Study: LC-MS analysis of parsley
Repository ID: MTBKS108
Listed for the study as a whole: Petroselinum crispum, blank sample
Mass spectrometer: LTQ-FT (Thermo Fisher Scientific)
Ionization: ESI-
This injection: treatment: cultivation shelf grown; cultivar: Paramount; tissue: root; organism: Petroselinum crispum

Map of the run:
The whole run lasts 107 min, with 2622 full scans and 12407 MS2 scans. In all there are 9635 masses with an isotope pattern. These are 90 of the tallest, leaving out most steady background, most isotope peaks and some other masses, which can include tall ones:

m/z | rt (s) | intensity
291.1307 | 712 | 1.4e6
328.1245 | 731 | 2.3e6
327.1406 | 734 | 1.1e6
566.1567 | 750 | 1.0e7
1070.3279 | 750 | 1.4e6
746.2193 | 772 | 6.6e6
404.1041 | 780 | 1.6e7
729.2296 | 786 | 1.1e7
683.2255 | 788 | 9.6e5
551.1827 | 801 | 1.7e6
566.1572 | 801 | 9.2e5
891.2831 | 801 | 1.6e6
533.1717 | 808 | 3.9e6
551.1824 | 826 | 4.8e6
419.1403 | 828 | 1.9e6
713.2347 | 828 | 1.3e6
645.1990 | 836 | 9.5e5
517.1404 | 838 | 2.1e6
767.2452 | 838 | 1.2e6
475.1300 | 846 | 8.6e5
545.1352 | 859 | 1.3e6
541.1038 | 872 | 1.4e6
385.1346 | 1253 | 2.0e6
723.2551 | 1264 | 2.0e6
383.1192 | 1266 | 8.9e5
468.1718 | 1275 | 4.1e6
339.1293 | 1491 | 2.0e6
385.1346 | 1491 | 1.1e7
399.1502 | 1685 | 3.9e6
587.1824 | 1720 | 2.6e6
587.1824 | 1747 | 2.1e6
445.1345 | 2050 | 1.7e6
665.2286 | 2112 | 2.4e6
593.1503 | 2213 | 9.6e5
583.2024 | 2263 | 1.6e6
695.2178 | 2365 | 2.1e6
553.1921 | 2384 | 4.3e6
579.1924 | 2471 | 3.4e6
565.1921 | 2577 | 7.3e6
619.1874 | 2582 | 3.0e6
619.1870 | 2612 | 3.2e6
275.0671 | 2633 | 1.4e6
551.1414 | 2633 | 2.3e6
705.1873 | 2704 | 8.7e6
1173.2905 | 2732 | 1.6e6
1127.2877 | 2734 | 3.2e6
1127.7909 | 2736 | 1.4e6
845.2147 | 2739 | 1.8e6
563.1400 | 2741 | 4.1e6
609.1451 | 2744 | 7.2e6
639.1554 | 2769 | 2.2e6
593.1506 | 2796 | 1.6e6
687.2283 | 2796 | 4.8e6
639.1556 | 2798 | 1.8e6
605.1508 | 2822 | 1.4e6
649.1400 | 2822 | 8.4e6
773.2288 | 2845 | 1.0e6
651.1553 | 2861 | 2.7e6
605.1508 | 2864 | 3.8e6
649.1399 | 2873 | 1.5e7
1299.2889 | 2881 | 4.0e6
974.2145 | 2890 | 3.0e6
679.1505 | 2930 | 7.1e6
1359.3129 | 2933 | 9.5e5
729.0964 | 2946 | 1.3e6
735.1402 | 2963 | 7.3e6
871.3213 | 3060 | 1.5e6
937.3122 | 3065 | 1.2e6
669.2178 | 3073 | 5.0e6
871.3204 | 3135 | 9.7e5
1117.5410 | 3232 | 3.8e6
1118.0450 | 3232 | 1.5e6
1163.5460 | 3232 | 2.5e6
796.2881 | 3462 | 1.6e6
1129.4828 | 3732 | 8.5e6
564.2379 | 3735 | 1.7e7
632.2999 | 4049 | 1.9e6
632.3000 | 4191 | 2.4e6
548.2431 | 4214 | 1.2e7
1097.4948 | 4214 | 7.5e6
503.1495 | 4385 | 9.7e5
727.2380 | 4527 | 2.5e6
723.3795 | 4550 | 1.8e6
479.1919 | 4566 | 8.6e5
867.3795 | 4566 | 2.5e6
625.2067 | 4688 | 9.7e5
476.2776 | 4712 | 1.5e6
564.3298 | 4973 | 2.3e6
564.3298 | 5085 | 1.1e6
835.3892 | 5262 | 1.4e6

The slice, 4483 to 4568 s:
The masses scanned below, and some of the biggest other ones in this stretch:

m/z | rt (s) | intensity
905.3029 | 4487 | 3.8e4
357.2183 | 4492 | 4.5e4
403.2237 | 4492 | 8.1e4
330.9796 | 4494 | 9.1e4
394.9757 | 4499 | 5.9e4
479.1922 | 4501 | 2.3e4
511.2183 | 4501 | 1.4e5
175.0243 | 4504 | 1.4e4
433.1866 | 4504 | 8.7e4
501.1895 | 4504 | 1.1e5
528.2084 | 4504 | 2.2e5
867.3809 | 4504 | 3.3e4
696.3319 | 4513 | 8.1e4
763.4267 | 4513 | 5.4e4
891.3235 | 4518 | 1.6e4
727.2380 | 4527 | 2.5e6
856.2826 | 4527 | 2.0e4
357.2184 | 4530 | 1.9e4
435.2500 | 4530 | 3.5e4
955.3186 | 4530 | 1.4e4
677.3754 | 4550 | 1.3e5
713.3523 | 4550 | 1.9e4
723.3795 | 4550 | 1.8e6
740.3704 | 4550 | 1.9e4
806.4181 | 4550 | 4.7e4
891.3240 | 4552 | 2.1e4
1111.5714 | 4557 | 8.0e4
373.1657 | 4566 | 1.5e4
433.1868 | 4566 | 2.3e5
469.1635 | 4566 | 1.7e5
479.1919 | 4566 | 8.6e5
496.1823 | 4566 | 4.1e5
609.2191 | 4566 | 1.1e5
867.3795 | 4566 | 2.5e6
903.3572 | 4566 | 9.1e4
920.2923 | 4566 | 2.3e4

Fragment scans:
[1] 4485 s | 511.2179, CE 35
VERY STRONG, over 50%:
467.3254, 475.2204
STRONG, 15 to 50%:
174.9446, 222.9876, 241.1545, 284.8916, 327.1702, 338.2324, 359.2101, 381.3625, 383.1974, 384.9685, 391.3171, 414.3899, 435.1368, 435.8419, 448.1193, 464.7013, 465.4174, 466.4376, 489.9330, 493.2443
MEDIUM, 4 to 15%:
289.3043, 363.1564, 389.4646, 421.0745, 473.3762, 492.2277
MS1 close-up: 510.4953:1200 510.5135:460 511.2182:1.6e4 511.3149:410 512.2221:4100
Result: Best ion formula, uncertain: C25H35O11-. Much of the strong signal is not assigned to this ion.

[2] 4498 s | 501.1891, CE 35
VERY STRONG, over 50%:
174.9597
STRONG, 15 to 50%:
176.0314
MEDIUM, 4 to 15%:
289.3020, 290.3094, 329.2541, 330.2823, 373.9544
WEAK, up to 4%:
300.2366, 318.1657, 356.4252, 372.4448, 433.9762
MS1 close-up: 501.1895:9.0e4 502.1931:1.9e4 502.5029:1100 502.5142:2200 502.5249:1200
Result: This mass peaks at the same time as that of scan 1, and together they fit one molecule, C24H34O9, as [M+HCOO]- there and [M+Cl]- here. Without that clue: Candidate ion formulas, none certain: C23H29ClF3N4O3- 0.14.

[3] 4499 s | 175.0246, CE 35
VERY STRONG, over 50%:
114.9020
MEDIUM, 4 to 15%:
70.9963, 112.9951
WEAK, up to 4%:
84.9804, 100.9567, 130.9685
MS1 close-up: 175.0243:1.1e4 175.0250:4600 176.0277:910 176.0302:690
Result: Best ion formula, uncertain: C6H7O6-. This scan alone may not settle the call. Much of the strong signal is not assigned to this ion.

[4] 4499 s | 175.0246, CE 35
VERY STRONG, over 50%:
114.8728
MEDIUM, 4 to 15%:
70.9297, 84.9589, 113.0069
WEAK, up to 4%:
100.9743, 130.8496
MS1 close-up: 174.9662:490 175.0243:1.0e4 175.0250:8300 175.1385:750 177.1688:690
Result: Best ion formula, uncertain: C6H7O6-. This scan alone may not settle the call. Much of the strong signal is not assigned to this ion. The spectrum may be mixed.

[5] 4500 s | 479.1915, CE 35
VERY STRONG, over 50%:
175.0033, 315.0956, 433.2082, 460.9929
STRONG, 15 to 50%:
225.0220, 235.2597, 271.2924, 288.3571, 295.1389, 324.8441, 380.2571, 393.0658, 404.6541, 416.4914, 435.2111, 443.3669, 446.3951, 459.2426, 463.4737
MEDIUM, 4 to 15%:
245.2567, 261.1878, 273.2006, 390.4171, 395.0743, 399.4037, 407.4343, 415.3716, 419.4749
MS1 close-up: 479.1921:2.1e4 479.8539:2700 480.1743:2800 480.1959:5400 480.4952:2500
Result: Best ion formula, uncertain: C24H31O10-. This scan alone may not settle the call. Much of the strong signal is not assigned to this ion.

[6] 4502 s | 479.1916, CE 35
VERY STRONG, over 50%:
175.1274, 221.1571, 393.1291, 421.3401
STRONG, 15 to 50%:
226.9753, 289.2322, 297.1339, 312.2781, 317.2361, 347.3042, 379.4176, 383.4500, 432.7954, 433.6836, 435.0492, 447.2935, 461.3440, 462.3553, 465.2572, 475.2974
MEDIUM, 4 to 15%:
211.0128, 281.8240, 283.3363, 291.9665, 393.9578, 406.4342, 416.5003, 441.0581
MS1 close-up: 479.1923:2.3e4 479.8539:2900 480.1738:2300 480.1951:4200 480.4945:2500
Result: Best ion formula, uncertain: C24H31O10-. Much of the strong signal is not assigned to this ion.

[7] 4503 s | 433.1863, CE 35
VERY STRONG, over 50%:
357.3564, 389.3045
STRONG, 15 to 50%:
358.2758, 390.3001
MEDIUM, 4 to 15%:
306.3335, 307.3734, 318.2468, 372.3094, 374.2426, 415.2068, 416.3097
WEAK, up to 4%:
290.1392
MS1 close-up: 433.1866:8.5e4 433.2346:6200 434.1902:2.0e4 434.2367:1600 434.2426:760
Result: Best ion formula, uncertain: C23H29O8-. Another ion of the same compound would help confirm this. Much of the strong signal is not assigned to this ion.

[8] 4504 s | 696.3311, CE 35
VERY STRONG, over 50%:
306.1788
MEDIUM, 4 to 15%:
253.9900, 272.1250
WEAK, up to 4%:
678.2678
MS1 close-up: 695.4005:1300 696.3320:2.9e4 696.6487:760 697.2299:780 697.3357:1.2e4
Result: C38H43FN7O5- fits the precursor's mass; [M-H]- of C38H44FN7O5. Structure not assigned.
Annotated peaks: 272.1250 C11H18N3O5-; 306.1788 C11H24N5O5-

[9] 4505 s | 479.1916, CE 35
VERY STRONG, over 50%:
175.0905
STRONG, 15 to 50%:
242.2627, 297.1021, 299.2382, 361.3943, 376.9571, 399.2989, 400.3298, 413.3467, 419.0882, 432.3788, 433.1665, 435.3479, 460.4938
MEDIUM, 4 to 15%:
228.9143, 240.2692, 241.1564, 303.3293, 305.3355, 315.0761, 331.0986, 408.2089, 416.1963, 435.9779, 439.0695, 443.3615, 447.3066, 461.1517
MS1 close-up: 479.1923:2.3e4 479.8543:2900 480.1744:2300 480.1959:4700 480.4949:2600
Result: Elutes with scan 7, and the two masses fit one molecule, C23H30O8, as [M-H]- there and [M+HCOO]- here. So this ion is probably C24H31O10-.

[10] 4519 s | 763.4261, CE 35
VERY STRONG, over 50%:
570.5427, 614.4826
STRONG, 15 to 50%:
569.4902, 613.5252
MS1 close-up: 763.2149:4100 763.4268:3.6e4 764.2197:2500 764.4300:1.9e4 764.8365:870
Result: Best ion formula, uncertain: C41H63O13-. Much of the strong signal is not assigned to this ion.

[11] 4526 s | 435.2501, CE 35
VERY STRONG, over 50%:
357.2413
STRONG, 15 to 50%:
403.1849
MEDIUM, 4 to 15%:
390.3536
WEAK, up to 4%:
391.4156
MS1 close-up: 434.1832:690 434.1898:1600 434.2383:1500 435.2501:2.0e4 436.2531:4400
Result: Candidate ion formulas, none certain: C21H40O7P- 0.18.

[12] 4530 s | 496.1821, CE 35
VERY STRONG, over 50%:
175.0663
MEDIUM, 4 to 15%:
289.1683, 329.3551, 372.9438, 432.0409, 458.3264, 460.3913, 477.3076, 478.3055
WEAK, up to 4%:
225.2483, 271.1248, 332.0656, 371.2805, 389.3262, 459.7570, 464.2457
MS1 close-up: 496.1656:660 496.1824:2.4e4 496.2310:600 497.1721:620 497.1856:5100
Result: No annotation.

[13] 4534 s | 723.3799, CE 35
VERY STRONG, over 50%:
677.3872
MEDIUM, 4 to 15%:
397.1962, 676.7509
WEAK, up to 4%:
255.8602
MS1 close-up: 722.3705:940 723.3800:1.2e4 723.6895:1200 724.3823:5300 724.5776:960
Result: Candidate ion formulas, none certain: C47H51N2O5- 0.43.

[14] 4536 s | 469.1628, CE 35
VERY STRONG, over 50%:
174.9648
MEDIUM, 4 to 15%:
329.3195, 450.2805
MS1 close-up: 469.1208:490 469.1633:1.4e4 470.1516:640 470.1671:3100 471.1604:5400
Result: Candidate ion formulas, none certain: C22H30O9P- 0.18.

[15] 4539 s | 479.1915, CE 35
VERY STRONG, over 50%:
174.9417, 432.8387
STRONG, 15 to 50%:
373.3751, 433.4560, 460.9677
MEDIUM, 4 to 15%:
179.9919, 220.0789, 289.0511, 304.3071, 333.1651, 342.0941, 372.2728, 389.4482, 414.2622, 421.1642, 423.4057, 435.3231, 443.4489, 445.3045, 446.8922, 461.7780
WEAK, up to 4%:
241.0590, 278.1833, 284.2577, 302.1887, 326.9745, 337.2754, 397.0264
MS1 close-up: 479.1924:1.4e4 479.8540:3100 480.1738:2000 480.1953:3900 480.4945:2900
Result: Best ion formula, uncertain: C24H31O10-. Much of the strong signal is not assigned to this ion.

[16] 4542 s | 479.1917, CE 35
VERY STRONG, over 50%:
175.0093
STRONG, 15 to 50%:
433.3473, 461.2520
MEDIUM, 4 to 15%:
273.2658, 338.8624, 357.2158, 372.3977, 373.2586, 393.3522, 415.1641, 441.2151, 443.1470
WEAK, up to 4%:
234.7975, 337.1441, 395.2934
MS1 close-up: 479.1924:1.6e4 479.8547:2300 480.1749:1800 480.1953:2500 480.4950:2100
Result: Best ion formula, uncertain: C24H31O10-. This scan alone may not settle the call. Confidence 0.76.

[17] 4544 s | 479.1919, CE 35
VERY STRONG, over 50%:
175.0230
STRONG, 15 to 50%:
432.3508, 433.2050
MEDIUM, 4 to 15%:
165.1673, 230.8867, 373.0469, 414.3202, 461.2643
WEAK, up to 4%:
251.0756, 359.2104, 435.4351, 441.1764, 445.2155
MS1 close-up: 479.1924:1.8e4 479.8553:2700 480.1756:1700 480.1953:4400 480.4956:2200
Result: Best ion formula, uncertain: C24H31O10-. Much of the strong signal is not assigned to this ion.

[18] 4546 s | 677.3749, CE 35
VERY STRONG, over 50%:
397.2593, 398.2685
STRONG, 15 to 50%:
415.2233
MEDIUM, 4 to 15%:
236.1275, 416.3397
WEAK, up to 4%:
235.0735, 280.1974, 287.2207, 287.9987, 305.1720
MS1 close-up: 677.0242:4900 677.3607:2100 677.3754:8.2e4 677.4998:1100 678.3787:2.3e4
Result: Candidate ion formulas, none certain: C27H58N4O13P- 0.41.

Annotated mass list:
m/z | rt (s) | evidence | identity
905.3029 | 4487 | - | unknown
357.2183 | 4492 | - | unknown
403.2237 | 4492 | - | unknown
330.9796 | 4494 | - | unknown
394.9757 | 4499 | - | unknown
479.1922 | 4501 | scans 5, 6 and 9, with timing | probably [M+HCOO]- of the molecule that gives 433.1866 (tentatively C23H30O8)
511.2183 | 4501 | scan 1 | tentatively C25H35O11- (the spectrum may be mixed), which with 501.1895 and 528.2084 fits [M+HCOO]- of C24H34O9
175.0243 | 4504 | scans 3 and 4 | tentatively C6H7O6- (the spectrum may be mixed)
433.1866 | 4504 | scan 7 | tentatively C23H29O8- (the spectrum may be mixed), which with 479.1922 and 867.3809 fits [M-H]- of C23H30O8
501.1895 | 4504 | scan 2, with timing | probably [M+Cl]- of the molecule that gives 511.2183 (tentatively C24H34O9)
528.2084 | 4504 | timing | probably [M+NO3]- of the molecule that gives 511.2183 (tentatively C24H34O9)
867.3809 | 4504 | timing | probably [2M-H]- of the molecule that gives 433.1866 (tentatively C23H30O8)
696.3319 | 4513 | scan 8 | probably C38H44FN7O5 [M-H]-
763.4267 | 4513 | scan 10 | tentatively C41H63O13- (the spectrum may be mixed)
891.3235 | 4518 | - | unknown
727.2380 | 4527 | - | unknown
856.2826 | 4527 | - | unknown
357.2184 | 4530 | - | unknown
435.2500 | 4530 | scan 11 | unknown
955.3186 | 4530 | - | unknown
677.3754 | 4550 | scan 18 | unknown
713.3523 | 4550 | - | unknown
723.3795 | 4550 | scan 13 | unknown
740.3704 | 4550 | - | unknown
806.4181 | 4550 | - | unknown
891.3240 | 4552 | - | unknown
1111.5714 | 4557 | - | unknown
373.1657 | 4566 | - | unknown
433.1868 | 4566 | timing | probably [M-H]- of the molecule that gives 479.1919 (tentatively C23H30O8)
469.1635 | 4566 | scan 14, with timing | probably [M+Cl]- of the molecule that gives 479.1919 (tentatively C23H30O8)
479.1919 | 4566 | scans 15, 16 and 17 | tentatively C24H31O10- (the spectrum may be mixed), which with 433.1868, 469.1635 and 496.1823 fits [M+HCOO]- of C23H30O8
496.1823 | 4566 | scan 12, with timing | probably [M+NO3]- of the molecule that gives 479.1919 (tentatively C23H30O8)
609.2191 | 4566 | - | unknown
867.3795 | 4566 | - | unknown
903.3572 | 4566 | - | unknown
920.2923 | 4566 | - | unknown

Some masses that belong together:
- At 4501 s, 3 masses probably come from one molecule, C24H34O9: 511.2183 [M+HCOO]-, 501.1895 [M+Cl]- and 528.2084 [M+NO3]-.
- At 4504 s, 3 masses probably come from one molecule, C23H30O8: 433.1866 [M-H]-, 479.1922 [M+HCOO]- and 867.3809 [2M-H]-.
- At 4566 s, 4 masses probably come from one molecule, C23H30O8: 479.1919 [M+HCOO]-, 433.1868 [M-H]-, 469.1635 [M+Cl]- and 496.1823 [M+NO3]-.